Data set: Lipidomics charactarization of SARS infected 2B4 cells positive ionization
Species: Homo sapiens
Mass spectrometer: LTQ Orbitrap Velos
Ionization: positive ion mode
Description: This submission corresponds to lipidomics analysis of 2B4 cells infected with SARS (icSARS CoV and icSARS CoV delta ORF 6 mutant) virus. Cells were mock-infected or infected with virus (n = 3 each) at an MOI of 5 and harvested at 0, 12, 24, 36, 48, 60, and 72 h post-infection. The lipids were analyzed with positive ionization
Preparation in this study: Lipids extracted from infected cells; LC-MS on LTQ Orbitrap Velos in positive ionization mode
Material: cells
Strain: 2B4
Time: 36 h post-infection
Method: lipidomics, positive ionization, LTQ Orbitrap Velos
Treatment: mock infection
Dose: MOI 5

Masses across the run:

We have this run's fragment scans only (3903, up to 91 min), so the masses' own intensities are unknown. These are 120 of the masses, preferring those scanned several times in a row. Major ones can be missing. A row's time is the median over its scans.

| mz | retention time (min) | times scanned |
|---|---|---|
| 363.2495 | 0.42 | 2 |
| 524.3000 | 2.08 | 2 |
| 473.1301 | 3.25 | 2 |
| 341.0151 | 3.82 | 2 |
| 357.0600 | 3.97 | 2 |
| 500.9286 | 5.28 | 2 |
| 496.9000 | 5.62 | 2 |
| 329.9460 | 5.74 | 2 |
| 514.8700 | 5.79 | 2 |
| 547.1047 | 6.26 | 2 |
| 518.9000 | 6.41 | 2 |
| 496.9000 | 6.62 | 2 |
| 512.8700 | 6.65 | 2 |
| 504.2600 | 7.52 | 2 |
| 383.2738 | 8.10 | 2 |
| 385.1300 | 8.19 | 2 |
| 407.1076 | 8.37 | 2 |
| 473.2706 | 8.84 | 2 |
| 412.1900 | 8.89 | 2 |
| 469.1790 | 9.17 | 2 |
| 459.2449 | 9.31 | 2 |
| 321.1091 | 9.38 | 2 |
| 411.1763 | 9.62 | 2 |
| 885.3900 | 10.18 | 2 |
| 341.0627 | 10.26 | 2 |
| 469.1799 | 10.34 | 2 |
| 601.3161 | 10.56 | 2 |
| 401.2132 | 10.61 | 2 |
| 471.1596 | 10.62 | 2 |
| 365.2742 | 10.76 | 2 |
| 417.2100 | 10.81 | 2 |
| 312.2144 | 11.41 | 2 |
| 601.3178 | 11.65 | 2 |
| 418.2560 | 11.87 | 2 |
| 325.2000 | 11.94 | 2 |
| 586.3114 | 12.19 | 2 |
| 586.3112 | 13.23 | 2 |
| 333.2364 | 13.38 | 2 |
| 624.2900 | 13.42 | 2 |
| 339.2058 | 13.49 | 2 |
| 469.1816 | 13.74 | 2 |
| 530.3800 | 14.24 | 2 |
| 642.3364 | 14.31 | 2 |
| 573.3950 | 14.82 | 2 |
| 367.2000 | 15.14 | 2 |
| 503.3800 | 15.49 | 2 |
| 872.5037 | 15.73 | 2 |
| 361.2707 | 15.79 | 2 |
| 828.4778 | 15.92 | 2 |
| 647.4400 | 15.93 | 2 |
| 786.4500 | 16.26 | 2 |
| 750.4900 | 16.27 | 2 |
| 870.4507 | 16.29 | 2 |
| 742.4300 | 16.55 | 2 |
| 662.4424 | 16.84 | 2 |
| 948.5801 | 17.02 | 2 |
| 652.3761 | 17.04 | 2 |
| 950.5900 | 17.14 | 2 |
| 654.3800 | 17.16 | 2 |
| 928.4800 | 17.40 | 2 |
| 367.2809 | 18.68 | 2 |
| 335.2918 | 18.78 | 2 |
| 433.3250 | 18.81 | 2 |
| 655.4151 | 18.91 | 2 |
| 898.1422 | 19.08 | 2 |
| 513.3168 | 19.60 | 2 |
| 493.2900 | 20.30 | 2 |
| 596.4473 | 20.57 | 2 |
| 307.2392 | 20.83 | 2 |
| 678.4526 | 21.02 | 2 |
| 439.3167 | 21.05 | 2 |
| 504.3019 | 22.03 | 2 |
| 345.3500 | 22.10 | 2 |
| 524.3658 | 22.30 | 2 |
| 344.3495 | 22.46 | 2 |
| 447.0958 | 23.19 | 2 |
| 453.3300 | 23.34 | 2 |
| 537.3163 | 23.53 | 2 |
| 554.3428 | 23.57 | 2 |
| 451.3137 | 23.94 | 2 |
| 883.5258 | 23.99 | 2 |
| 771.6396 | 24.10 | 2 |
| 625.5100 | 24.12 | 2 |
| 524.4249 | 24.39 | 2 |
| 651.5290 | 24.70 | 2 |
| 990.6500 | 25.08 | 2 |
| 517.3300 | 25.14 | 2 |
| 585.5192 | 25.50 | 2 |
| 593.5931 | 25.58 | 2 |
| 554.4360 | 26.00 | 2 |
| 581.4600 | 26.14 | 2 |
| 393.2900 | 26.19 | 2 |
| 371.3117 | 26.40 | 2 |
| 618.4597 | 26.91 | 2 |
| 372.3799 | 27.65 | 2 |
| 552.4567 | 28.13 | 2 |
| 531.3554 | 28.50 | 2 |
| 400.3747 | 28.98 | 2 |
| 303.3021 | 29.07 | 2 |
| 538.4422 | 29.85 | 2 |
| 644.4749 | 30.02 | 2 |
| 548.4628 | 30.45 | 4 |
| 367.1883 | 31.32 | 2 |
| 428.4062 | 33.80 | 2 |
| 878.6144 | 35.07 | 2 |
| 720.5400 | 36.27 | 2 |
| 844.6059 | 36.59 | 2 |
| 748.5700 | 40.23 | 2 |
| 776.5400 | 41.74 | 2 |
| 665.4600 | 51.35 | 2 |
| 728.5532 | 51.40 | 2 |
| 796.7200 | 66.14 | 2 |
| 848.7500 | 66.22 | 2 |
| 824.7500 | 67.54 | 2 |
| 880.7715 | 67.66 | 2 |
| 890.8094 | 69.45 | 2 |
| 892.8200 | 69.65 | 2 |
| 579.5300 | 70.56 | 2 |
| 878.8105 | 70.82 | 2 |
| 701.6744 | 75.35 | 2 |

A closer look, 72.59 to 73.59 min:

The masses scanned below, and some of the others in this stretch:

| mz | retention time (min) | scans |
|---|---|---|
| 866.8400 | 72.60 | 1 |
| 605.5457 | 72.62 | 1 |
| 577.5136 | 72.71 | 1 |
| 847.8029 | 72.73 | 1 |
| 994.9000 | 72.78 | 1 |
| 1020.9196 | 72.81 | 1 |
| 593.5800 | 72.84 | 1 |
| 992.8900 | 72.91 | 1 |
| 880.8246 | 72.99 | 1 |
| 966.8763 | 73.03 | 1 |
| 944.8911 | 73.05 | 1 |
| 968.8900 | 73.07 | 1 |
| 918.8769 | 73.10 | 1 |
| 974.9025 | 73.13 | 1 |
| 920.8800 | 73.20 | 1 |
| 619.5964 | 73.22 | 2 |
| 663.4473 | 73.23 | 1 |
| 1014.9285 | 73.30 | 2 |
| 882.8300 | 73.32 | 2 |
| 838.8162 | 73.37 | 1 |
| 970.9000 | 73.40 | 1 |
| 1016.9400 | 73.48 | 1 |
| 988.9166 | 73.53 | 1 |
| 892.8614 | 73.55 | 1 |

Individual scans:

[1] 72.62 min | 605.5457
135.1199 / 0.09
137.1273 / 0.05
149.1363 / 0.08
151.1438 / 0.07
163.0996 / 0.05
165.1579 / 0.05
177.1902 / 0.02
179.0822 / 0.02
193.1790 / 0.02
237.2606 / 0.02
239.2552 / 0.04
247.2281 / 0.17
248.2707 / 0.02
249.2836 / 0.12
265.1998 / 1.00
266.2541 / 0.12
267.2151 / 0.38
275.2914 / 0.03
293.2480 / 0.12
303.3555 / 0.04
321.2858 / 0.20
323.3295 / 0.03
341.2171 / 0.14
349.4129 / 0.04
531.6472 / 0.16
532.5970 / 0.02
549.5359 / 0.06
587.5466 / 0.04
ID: Ion formula probably C39H73O4+.

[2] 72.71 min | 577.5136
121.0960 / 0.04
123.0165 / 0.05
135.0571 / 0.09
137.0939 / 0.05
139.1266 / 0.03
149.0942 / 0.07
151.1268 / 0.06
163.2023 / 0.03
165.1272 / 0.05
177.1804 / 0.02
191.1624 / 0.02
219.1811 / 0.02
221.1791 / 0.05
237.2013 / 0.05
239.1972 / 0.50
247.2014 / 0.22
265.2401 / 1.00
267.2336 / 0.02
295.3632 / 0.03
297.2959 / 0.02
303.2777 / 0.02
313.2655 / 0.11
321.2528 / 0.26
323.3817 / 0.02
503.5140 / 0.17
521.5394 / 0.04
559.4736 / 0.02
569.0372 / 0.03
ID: Ion formula probably C37H69O4+. This scan alone may not settle the call.

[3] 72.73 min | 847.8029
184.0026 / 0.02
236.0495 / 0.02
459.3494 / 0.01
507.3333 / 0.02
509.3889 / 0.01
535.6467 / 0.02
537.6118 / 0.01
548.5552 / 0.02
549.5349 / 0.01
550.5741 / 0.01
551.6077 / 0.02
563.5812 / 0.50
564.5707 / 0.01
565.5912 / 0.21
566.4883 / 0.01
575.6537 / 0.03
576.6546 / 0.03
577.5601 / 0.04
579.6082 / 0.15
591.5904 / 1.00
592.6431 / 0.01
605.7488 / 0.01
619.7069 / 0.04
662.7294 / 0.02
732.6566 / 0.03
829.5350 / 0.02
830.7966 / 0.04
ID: Ion formula probably C55H107O5+. This scan alone may not settle the call.

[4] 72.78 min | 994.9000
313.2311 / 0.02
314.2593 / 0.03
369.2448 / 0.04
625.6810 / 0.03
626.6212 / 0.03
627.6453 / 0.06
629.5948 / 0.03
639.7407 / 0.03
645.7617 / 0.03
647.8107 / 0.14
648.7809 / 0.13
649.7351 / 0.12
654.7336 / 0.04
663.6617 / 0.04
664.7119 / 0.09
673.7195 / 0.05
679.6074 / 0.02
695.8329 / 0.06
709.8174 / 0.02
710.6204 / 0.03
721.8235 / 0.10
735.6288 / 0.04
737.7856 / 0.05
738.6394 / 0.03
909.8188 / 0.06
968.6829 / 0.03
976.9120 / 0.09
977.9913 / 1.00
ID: Ion formula probably C65H118NO5+. The selected precursor is its M+2 isotope peak.

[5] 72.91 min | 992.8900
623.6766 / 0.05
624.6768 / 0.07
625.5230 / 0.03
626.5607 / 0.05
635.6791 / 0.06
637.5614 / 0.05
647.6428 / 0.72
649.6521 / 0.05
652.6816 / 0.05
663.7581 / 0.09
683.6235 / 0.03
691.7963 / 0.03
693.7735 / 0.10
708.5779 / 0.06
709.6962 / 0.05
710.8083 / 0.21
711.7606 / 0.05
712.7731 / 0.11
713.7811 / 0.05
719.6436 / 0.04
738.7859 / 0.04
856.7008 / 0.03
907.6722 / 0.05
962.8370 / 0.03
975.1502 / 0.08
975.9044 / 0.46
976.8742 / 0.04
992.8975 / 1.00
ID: Ion formula probably C65H118NO5+. This scan alone may not settle the call.

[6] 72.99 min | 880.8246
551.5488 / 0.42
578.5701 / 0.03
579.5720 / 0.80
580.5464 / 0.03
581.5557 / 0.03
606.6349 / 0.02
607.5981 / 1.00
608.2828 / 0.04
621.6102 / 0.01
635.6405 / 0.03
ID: Likely formula C55H106O6 ([M+NH4]+, ion C55H110NO6+).

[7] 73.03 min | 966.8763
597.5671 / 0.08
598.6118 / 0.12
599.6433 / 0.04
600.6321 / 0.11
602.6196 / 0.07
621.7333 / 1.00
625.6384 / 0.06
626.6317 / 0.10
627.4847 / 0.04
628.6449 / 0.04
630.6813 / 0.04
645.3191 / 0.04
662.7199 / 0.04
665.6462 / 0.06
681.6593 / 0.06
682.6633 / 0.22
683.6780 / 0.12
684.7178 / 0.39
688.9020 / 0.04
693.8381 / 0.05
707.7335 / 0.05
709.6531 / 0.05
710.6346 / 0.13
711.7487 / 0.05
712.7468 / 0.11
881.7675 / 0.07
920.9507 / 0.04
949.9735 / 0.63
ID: Ion formula probably C61H117NNaO5+. Another ion of the same compound would help confirm this.

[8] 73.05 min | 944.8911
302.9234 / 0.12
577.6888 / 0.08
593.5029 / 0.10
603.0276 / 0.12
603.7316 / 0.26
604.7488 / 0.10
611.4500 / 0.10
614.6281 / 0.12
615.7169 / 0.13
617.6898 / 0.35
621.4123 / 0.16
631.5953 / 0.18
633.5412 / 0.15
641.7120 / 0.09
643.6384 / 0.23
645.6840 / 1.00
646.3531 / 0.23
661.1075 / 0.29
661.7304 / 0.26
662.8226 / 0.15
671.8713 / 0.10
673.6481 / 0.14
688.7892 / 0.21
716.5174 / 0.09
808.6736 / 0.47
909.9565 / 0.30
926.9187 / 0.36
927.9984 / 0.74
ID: Ion formula probably C61H118NO5+.

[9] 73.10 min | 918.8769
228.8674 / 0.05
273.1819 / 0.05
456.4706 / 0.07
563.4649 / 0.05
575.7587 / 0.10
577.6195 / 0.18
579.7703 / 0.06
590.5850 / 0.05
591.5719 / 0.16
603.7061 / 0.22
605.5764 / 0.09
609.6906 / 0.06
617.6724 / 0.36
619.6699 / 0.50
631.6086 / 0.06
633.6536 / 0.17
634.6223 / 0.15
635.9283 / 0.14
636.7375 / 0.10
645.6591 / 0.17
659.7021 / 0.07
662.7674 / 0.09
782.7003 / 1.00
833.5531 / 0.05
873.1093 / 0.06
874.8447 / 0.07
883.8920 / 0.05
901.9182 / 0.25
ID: Ion formula probably C59H116NO5+.

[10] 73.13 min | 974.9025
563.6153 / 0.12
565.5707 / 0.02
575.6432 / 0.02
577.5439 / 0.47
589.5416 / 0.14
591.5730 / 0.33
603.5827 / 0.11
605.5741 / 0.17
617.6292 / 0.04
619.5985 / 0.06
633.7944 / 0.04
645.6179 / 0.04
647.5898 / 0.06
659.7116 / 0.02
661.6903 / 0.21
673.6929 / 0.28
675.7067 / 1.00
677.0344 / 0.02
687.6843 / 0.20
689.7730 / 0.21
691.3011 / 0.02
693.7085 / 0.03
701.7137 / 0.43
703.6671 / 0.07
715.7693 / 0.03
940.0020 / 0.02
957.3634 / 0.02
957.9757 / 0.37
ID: Ion formula probably C62H120NO6+.

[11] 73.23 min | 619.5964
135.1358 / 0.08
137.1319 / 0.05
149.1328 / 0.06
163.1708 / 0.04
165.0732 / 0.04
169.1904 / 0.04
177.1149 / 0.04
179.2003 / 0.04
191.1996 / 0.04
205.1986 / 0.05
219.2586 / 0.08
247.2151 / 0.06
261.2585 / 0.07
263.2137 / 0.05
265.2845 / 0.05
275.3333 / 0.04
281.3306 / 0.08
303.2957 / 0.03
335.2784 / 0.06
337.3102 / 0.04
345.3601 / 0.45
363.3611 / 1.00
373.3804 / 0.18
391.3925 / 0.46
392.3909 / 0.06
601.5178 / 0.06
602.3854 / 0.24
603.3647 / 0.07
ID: Ion formula probably C41H79O3+.

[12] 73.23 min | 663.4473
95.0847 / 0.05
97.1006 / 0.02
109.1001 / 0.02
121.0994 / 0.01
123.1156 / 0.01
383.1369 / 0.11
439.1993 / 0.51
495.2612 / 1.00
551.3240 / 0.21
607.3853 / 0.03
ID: Tris(2,4-di-tert-butylphenyl)phosphate, C42H63O4P, [M+H]+, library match (level 2). SMILES CC(C)(C)c1ccc(OP(=O)(Oc2ccc(C(C)(C)C)cc2C(C)(C)C)Oc2ccc(C(C)(C)C)cc2C(C)(C)C)c(C(C)(C)C)c1. (Organic acids and derivatives > Organic phosphoric acids and derivatives).
Peaks: 607.3853 = C38H56O4P+; 551.3240 = C34H48O4P+; 495.2612 = C30H40O4P+; 439.1993 = C26H32O4P+; 383.1369 = C22H24O4P+

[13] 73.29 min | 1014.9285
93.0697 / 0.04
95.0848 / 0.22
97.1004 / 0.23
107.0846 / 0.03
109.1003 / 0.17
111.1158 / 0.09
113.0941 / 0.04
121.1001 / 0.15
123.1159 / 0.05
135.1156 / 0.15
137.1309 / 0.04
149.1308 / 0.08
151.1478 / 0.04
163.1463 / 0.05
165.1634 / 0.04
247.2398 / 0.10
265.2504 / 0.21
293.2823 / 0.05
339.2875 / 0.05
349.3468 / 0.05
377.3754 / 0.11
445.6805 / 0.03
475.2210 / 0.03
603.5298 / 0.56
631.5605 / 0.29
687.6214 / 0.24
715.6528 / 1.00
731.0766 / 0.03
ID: Likely formula C65H120O6 ([M+NH4]+, ion C65H124NO6+).
Peaks: 715.6528 = C47H87O4+; 687.6214 = C45H83O4+; 631.5605 = C41H75O4+; 603.5298 = C39H71O4+; 377.3754 = C26H49O+; 339.2875 = C21H39O3+; 293.2823 = C20H37O+; 265.2504 = C18H33O+; 247.2398 = C18H31+; 165.1634 = C12H21+; 163.1463 = C12H19+; 151.1478 = C11H19+; 149.1308 = C11H17+; 135.1156 = C10H15+; 123.1159 = C9H15+; 121.1001 = C9H13+; 111.1158 = C8H15+; 109.1003 = C8H13+; 97.1004 = C7H13+; 95.0848 = C7H11+; 93.0697 = C7H9+

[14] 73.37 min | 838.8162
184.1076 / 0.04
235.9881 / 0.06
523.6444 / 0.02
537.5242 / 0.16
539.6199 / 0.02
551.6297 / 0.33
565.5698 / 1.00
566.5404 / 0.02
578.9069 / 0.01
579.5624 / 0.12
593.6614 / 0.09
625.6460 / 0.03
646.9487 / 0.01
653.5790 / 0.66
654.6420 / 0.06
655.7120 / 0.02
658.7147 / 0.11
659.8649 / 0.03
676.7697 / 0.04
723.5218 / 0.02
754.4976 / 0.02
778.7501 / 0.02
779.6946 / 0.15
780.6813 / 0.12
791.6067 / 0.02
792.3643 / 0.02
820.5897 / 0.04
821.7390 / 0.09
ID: The ion is C53H108NO5+. This scan alone may not settle the call. Much of the strong signal is not assigned to this ion.

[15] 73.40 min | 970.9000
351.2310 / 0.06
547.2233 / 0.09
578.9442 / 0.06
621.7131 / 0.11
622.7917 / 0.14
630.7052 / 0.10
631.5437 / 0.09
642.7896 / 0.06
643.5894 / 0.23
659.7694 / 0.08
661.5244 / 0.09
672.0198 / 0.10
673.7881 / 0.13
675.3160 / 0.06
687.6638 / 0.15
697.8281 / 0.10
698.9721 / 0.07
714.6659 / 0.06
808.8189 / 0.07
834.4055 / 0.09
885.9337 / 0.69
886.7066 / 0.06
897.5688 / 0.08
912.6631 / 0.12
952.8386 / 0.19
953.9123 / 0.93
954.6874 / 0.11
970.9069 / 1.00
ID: Ion formula probably C63H118NO5+. The selected precursor is its M+2 isotope peak.

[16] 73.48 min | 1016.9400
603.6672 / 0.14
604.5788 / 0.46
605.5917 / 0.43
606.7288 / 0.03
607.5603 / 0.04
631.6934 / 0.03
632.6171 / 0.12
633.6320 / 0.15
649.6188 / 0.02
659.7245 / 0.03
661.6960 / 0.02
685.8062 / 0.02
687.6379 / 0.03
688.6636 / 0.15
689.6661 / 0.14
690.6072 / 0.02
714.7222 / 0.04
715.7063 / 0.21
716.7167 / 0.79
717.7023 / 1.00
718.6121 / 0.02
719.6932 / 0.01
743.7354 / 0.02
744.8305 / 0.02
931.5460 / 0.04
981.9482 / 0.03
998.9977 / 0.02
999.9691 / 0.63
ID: Ion formula probably C65H124NO6+. The selected precursor is its M+2 isotope peak.

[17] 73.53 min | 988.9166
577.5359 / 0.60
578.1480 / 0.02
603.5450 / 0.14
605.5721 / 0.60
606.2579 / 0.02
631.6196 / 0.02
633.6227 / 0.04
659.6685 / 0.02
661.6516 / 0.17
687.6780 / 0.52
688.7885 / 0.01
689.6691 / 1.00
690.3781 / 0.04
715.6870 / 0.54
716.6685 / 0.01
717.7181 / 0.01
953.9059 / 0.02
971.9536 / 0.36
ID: Ion formula probably C63H122NO6+.

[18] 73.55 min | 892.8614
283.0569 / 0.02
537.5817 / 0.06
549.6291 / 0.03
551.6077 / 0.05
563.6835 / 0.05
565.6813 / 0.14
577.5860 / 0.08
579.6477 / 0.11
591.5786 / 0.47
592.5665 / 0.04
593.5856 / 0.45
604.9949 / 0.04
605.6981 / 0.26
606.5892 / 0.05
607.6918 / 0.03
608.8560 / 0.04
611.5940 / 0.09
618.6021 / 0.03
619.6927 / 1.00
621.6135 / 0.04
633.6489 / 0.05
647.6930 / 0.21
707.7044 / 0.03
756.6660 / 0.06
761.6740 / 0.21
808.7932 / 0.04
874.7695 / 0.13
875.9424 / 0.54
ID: Ion formula probably C57H114NO5+.

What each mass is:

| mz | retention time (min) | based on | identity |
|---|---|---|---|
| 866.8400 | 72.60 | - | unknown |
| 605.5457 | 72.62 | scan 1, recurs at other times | tentatively C39H73O4+ (perhaps background, or a peak's tail) |
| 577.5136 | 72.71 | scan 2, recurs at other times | tentatively C37H69O4+ (perhaps background, or a peak's tail) |
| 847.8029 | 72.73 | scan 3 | tentatively C55H107O5+ |
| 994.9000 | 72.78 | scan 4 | perhaps an isotope peak of C65H118NO5+ |
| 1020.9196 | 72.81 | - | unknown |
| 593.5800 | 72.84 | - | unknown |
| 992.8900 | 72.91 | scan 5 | tentatively C65H118NO5+ |
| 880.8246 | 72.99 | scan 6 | probably C55H106O6 [M+NH4]+ |
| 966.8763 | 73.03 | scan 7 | tentatively C61H117NNaO5+ |
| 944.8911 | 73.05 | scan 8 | tentatively C61H118NO5+ |
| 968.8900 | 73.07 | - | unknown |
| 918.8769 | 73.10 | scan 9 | tentatively C59H116NO5+ |
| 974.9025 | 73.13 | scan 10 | tentatively C62H120NO6+ |
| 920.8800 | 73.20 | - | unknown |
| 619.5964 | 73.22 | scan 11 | tentatively C41H79O3+ |
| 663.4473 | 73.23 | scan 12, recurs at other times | putatively Tris(2,4-di-tert-butylphenyl)phosphate, C42H63O4P [M+H]+, usually a lab contaminant (perhaps background, or a peak's tail) |
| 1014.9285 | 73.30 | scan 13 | probably C65H120O6 [M+NH4]+ |
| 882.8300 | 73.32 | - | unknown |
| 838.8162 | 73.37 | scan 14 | probably C53H108NO5+ (the spectrum may be mixed) |
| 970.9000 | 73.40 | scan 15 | perhaps an isotope peak of C63H118NO5+ |
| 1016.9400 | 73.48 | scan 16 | perhaps an isotope peak of C65H124NO6+ |
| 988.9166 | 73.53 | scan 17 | tentatively C63H122NO6+ |
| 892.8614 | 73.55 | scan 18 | tentatively C57H114NO5+ |